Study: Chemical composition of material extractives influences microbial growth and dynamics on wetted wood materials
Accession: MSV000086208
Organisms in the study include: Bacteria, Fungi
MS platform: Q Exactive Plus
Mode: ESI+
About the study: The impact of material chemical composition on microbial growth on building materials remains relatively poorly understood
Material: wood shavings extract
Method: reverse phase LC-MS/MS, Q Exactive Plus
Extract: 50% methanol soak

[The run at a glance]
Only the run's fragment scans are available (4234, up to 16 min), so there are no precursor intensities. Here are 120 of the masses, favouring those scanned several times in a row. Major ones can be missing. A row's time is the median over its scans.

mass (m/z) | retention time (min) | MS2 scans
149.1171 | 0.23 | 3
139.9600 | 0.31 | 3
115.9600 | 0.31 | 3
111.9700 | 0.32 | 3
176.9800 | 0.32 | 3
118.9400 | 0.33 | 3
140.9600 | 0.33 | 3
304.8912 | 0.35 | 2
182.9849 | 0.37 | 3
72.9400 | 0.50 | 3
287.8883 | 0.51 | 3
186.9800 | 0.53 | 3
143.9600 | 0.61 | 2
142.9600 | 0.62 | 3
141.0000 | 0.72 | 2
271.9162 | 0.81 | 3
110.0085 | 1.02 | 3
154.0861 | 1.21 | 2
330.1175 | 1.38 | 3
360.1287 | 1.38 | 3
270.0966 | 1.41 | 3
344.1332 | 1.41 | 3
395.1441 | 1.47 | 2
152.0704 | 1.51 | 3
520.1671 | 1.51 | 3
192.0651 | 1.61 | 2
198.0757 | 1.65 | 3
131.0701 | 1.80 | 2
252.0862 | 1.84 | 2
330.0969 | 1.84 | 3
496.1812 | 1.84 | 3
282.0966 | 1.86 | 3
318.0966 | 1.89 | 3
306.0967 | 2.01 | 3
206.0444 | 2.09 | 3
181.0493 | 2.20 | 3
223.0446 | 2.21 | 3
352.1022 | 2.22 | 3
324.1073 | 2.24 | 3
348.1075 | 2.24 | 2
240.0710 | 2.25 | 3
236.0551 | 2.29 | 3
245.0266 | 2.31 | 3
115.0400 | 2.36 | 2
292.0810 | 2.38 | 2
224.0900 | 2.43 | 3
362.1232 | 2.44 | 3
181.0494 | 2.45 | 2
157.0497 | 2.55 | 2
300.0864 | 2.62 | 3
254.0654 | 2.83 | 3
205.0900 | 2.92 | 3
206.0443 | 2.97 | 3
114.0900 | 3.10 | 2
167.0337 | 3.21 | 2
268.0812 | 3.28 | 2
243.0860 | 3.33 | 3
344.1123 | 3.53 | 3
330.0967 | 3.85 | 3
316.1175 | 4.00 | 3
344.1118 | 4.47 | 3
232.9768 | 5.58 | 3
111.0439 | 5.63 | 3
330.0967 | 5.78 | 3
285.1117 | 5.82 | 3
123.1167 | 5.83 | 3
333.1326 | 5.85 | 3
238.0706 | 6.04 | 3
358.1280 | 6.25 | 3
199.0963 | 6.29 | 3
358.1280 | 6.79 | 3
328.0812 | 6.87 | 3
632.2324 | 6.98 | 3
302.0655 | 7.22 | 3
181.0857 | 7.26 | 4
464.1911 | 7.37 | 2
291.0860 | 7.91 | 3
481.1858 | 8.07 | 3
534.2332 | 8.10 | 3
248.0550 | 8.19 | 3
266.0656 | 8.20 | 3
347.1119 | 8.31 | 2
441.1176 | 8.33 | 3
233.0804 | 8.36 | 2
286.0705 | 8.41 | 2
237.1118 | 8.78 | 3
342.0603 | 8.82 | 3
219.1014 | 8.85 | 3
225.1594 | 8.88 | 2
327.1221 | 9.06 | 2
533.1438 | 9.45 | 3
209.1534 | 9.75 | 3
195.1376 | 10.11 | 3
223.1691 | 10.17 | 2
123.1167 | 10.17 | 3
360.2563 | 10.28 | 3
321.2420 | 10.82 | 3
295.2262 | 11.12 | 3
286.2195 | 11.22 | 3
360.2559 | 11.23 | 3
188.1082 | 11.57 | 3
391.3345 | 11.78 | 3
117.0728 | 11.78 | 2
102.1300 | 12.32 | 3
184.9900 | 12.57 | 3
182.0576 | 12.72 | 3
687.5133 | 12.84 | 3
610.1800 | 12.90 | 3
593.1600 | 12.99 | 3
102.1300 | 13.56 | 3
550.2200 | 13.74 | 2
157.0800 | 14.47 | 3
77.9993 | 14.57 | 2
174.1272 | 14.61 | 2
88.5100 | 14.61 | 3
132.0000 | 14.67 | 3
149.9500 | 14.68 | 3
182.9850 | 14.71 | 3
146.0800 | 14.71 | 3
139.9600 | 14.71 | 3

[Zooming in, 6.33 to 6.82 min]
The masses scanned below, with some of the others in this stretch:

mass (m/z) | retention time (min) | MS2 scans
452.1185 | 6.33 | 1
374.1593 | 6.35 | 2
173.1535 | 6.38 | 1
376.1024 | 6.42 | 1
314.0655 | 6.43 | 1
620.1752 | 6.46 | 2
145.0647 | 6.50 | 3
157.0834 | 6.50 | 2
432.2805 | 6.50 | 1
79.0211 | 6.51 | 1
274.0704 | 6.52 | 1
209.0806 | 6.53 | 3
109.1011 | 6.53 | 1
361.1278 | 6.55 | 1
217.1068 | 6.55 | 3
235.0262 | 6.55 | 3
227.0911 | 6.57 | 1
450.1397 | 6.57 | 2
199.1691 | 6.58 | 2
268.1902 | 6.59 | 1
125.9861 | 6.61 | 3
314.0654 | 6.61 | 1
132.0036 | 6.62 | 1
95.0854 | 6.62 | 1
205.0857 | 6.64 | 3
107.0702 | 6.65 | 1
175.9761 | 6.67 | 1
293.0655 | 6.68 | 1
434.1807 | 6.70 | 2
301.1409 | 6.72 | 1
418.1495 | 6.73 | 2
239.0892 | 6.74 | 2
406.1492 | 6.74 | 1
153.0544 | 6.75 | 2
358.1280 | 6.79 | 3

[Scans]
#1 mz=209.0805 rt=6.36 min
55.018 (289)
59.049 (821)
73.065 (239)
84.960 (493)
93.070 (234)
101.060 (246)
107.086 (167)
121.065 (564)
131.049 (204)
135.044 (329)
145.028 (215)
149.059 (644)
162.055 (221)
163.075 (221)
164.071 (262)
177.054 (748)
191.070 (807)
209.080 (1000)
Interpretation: Composition C11H13O4+; not identified further. (p = 1.00).
Annotated peaks: 209.080 C11H13O4+ precursor; 191.070 C11H11O3+; 177.054 C10H9O3+; 163.075 C10H11O2+; 149.059 C9H9O2+; 145.028 C9H5O2+; 135.044 C8H7O2+; 131.049 C9H7O+; 121.065 C8H9O+; 107.086 C8H11+; 101.060 C5H9O2+; 93.070 C7H9+; 73.065 C4H9O+; 59.049 C3H7O+; 55.018 C3H3O+

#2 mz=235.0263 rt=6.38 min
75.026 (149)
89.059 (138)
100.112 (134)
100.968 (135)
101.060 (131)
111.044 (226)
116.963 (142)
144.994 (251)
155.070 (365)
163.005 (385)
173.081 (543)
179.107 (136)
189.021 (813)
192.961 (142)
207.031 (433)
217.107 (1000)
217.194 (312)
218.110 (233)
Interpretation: Mass differences fit CO to 207.031, CH2O2 to 189.021, SO3 to 155.070. By mass alone: 89.059 C4H9O2+.

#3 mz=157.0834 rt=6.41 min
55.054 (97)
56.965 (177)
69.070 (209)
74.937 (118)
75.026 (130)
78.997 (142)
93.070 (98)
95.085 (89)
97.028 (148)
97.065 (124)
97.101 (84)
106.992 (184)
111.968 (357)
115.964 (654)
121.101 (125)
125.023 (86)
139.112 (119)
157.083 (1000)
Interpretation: Best ion formula, uncertain: C6H14NaO3+. Another ion of the same compound would help confirm this. Some main peaks are unassigned, so the spectrum may be mixed.

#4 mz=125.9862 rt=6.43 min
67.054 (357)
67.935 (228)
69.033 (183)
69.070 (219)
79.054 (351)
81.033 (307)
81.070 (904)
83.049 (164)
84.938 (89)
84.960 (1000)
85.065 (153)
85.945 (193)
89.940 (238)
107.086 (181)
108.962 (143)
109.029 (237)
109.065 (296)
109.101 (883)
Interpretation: No annotation.

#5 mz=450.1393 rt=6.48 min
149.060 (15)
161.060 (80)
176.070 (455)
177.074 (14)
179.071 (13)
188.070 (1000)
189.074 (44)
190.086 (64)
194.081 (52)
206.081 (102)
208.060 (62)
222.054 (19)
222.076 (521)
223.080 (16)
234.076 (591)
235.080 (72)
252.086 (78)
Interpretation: Best ion formula, uncertain: C21H24NO10+. (p = 0.62).
Annotated peaks: 252.086 C12H14NO5+; 234.076 C12H12NO4+; 222.076 C11H12NO4+; 208.060 C10H10NO4+; 206.081 C11H12NO3+; 194.081 C10H12NO3+; 190.086 C11H12NO2+; 188.070 C11H10NO2+; 176.070 C10H10NO2+; 161.060 C10H9O2+

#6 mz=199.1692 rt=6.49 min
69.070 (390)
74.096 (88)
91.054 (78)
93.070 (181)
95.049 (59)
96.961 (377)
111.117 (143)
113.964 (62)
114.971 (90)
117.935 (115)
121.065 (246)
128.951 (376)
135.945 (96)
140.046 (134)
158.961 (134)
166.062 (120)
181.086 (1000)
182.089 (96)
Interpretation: Likely formula C12H22O2 ([M+H]+, ion C12H23O2+). Some main peaks are unassigned, so the spectrum may be mixed.

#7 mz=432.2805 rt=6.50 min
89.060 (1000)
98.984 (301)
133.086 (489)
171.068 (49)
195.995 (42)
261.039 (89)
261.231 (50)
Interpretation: [M+NH4]+ of C18H38O10, probably Nonaethylene glycol, OCCOCCOCCOCCOCCOCCOCCOCCOCCO. (p = 0.87). Likely class: Organooxygen compounds.
Structure candidates for C18H38O10 [M+NH4]+, most likely first: Nonaethylene glycol, OCCOCCOCCOCCOCCOCCOCCOCCOCCO (87%); none of these (13%)
Annotated peaks: 133.086 C6H13O3+ (piece *CCOCCOCCO); 89.060 C4H9O2+ (piece *CCOCCO)

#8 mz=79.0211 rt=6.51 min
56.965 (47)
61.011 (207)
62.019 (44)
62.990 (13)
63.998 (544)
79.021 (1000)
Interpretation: [M+H]+ of C2H6OS; probably Dimethyl sulfoxide, C[S+](C)[O-] or a near isomer. (p = 0.87).
Structure candidates for C2H6OS [M+H]+, most likely first: Dimethyl sulfoxide, C[S+](C)[O-] (45%); none of these (55%)
Annotated peaks: 79.021 C2H7OS+ precursor; 61.011 C2H5S+

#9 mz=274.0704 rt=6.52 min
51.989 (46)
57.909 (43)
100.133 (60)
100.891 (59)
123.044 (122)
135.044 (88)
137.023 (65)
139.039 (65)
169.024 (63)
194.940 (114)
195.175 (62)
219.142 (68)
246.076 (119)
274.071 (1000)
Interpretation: Best ion formula, uncertain: C14H12NO5+.

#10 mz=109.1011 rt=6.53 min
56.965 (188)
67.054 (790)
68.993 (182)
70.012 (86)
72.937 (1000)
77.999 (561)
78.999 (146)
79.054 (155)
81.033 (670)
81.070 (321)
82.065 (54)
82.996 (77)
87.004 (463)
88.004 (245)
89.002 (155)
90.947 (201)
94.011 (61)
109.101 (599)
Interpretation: Best ion formula, uncertain: C8H13+. Some main peaks are unassigned, so the spectrum may be mixed.

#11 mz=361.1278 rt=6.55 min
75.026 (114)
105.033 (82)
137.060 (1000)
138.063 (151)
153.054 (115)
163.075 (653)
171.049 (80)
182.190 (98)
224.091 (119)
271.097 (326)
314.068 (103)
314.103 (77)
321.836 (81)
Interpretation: Likely formula C19H20O7 ([M+H]+, ion C19H21O7+). (p = 0.71).
Annotated peaks: 271.097 C16H15O4+; 171.049 C4H11O7+; 163.075 C10H11O2+; 153.054 C8H9O3+; 137.060 C8H9O2+; 105.033 C7H5O+

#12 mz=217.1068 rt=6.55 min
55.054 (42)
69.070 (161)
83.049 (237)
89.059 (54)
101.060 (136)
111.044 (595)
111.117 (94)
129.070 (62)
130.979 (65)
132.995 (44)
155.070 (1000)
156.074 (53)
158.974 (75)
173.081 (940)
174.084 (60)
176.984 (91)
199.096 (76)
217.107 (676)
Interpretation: Tentatively Lactone G (AA-DEG), O=C1CCCCC(=O)OCCOCCO1 (C10H16O5, [M+H]+). (p = 0.61).
Structure candidates for C10H16O5 [M+H]+, most likely first: Lactone G (AA-DEG), O=C1CCCCC(=O)OCCOCCO1 (61%); none of these (39%)
Annotated peaks: 217.107 C10H17O5+ precursor; 199.096 C10H15O4+; 173.081 C8H13O4+; 155.070 C8H11O3+; 111.117 C8H15+; 111.044 C6H7O2+; 101.060 C5H9O2+; 89.059 C4H9O2+; 83.049 C5H7O+; 69.070 C5H9+; 55.054 C4H7+

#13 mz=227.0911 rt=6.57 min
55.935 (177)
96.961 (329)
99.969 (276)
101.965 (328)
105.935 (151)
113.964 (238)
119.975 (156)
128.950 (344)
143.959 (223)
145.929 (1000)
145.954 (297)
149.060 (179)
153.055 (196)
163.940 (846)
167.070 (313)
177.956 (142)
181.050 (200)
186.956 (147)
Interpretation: Likely formula C11H14O5 ([M+H]+, ion C11H15O5+). Some main peaks are unassigned, so the spectrum may be mixed.

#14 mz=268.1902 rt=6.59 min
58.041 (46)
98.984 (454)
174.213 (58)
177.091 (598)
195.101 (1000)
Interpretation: Composition C15H26NO3+; not identified further. Some main peaks are unassigned, so the spectrum may be mixed.

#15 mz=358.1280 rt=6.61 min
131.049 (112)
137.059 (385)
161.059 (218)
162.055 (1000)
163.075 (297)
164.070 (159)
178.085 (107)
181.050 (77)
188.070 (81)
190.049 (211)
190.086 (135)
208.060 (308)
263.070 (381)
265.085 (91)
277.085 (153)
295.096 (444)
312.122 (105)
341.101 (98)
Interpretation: Composition C19H20NO6+; not identified further. (p = 0.98).
Annotated peaks: 341.101 C19H17O6+; 312.122 C18H18NO4+; 295.096 C18H15O4+; 277.085 C18H13O3+; 265.085 C17H13O3+; 263.070 C17H11O3+; 208.060 C10H10NO4+; 190.086 C11H12NO2+; 190.049 C10H8NO3+; 188.070 C11H10NO2+; 181.050 C9H9O4+; 178.085 C10H12NO2+; 164.070 C9H10NO2+; 163.075 C10H11O2+; 162.055 C9H8NO2+; 161.059 C10H9O2+; 137.059 C8H9O2+; 131.049 C9H7O+

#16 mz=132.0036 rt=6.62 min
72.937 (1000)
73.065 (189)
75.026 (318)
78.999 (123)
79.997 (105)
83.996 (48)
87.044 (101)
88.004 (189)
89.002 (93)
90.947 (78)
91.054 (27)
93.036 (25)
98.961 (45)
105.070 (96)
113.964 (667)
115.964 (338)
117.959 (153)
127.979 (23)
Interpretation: Unassigned.

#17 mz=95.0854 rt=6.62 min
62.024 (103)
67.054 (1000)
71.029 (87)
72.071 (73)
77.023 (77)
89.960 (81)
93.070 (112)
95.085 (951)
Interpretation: Best ion formula, uncertain: C7H11+. (p = 0.68).
Annotated peaks: 95.085 C7H11+ precursor; 67.054 C5H7+

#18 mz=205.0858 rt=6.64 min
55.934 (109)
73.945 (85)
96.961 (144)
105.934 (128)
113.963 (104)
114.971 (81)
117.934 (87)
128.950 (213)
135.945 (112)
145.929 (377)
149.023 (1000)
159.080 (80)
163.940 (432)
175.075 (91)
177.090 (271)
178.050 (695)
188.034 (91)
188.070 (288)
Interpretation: [M+H-H2O]+ of C12H14O4; a weak lead is Monobutyl phthalate, CCCCOC(=O)c1ccccc1C(=O)O or something close to it. Some main peaks are unassigned, so the spectrum may be mixed.

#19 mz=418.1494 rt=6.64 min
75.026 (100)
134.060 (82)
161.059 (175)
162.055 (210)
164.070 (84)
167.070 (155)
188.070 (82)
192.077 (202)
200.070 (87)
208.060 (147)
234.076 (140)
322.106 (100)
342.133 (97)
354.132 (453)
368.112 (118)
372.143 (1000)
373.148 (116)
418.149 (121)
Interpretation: Likely formula C21H23NO8 ([M+H]+, ion C21H24NO8+). (p = 0.96).
Annotated peaks: 418.149 C21H24NO8+ precursor; 372.143 C20H22NO6+; 368.112 C20H18NO6+; 354.132 C20H20NO5+; 342.133 C19H20NO5+; 322.106 C19H16NO4+; 234.076 C12H12NO4+; 208.060 C10H10NO4+; 200.070 C12H10NO2+; 192.077 C11H12O3+•; 188.070 C11H10NO2+; 167.070 C9H11O3+; 164.070 C9H10NO2+; 162.055 C9H8NO2+; 161.059 C10H9O2+; 134.060 C8H8NO+

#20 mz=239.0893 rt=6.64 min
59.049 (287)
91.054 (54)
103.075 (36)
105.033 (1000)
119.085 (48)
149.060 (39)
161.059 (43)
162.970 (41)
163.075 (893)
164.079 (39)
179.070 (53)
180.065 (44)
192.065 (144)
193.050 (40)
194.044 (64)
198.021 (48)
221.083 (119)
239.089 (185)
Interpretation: By mass alone: 59.049 C3H7O+. Tentative formulas, best first: C6H16N4O4P+ 0.31.

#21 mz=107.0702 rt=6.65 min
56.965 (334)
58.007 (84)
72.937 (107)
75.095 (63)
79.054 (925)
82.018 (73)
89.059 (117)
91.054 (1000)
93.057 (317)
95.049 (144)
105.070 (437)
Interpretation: Composition C4H11O3+; not identified further. Some main peaks are unassigned, so the spectrum may be mixed.

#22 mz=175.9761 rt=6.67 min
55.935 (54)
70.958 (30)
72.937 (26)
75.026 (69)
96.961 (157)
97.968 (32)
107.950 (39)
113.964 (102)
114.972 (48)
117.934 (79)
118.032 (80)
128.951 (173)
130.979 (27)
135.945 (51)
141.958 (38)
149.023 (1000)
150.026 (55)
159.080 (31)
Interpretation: Likely inorganic or metal-containing ion. (p = 0.80)

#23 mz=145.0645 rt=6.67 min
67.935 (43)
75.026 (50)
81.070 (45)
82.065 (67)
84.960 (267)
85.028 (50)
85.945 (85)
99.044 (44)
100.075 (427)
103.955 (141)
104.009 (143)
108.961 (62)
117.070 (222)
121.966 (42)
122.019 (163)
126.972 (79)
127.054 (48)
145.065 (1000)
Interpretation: Composition C10H9O+; not identified further. Another ion of the same compound would help confirm this.

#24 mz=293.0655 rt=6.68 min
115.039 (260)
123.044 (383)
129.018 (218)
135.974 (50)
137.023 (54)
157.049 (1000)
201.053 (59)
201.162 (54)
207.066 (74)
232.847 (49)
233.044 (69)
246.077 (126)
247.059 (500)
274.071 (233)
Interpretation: Composition C14H13O7+; not identified further. (p = 0.96).
Annotated peaks: 247.059 C13H11O5+; 233.044 C12H9O5+; 157.049 C7H9O4+; 137.023 C7H5O3+; 129.018 C5H5O4+; 123.044 C7H7O2+; 115.039 C5H7O3+

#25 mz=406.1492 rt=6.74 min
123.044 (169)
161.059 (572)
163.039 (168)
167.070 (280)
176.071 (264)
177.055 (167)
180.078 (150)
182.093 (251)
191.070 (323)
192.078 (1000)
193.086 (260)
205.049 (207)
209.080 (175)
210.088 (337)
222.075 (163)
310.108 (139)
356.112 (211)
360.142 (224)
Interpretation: Composition C20H24NO8+; not identified further. (p = 1.00). Likely class: Benzodioxanes.
Annotated peaks: 360.142 C19H22NO6+; 356.112 C19H18NO6+; 310.108 C18H16NO4+; 222.075 C11H12NO4+; 210.088 C11H14O4+•; 209.080 C11H13O4+; 205.049 C11H9O4+; 193.086 C11H13O3+; 192.078 C11H12O3+•; 191.070 C11H11O3+; 182.093 C10H14O3+•; 180.078 C10H12O3+•; 177.055 C10H9O3+; 176.071 C10H10NO2+; 167.070 C9H11O3+; 163.039 C9H7O3+; 161.059 C10H9O2+; 123.044 C7H7O2+

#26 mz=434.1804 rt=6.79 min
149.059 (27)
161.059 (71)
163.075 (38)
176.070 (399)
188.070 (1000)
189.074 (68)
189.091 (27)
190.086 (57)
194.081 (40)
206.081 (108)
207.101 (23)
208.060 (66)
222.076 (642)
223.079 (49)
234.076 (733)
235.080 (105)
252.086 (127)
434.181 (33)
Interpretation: Best ion formula, uncertain: C22H28NO8+. (p = 0.76).
Annotated peaks: 434.181 C22H28NO8+ precursor; 252.086 C12H14NO5+; 234.076 C12H12NO4+; 222.076 C11H12NO4+; 208.060 C10H10NO4+; 206.081 C11H12NO3+; 190.086 C11H12NO2+; 188.070 C11H10NO2+; 176.070 C10H10NO2+; 161.059 C10H9O2+

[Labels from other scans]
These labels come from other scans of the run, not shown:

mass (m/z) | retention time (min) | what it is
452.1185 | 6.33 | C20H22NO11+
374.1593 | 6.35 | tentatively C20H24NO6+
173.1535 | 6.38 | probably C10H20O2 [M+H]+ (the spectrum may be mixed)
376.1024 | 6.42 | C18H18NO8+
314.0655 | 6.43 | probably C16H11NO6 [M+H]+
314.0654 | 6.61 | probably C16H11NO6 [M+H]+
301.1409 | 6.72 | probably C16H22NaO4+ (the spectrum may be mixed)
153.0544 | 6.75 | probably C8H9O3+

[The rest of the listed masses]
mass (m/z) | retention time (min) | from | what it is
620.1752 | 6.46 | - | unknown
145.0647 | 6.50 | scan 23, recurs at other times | probably C10H9O+ (perhaps background, or a peak's tail)
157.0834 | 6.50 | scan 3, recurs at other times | tentatively C6H14NaO3+ (the spectrum may be mixed) (perhaps background, or a peak's tail)
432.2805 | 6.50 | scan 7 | likely Nonaethylene glycol, C18H38O10 [M+NH4]+, usually a lab contaminant
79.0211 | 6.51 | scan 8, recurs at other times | likely Dimethyl sulfoxide or an isomer, C2H6OS [M+H]+, usually a lab contaminant (perhaps background, or a peak's tail)
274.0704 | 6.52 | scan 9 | tentatively C14H12NO5+
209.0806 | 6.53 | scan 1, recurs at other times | C11H13O4+ (perhaps background, or a peak's tail)
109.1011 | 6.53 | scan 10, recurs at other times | tentatively C8H13+ (the spectrum may be mixed) (perhaps background, or a peak's tail)
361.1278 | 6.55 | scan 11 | probably C19H20O7 [M+H]+
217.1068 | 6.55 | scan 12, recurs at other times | tentatively Lactone G (AA-DEG), C10H16O5 [M+H]+, usually a lab contaminant (perhaps background, or a peak's tail)
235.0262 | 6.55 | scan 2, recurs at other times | unknown (perhaps background, or a peak's tail)
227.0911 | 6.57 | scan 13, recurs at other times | probably C11H14O5 [M+H]+ (the spectrum may be mixed) (perhaps background, or a peak's tail)
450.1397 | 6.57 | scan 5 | tentatively C21H24NO10+
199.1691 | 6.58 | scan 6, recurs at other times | probably C12H22O2 [M+H]+ (the spectrum may be mixed) (perhaps background, or a peak's tail)
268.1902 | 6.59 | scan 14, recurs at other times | probably C15H26NO3+ (the spectrum may be mixed) (perhaps background, or a peak's tail)
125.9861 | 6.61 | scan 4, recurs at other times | unknown (perhaps background, or a peak's tail)
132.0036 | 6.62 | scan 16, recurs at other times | unknown (perhaps background, or a peak's tail)
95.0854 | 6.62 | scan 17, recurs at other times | tentatively C7H11+ (perhaps background, or a peak's tail)
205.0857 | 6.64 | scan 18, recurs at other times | tentatively Monobutyl phthalate or an isomer, C12H14O4 [M+H-H2O]+ (the spectrum may be mixed), usually a lab contaminant (perhaps background, or a peak's tail)
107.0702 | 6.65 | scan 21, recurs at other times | probably C4H11O3+ (the spectrum may be mixed) (perhaps background, or a peak's tail)
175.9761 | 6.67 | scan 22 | probably an inorganic or metal-containing ion
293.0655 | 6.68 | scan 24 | C14H13O7+
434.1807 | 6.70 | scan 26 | tentatively C22H28NO8+
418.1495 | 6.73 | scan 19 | probably C21H23NO8 [M+H]+
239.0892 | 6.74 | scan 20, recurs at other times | unknown (perhaps background, or a peak's tail)
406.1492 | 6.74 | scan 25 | C20H24NO8+
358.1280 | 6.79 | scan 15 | C19H20NO6+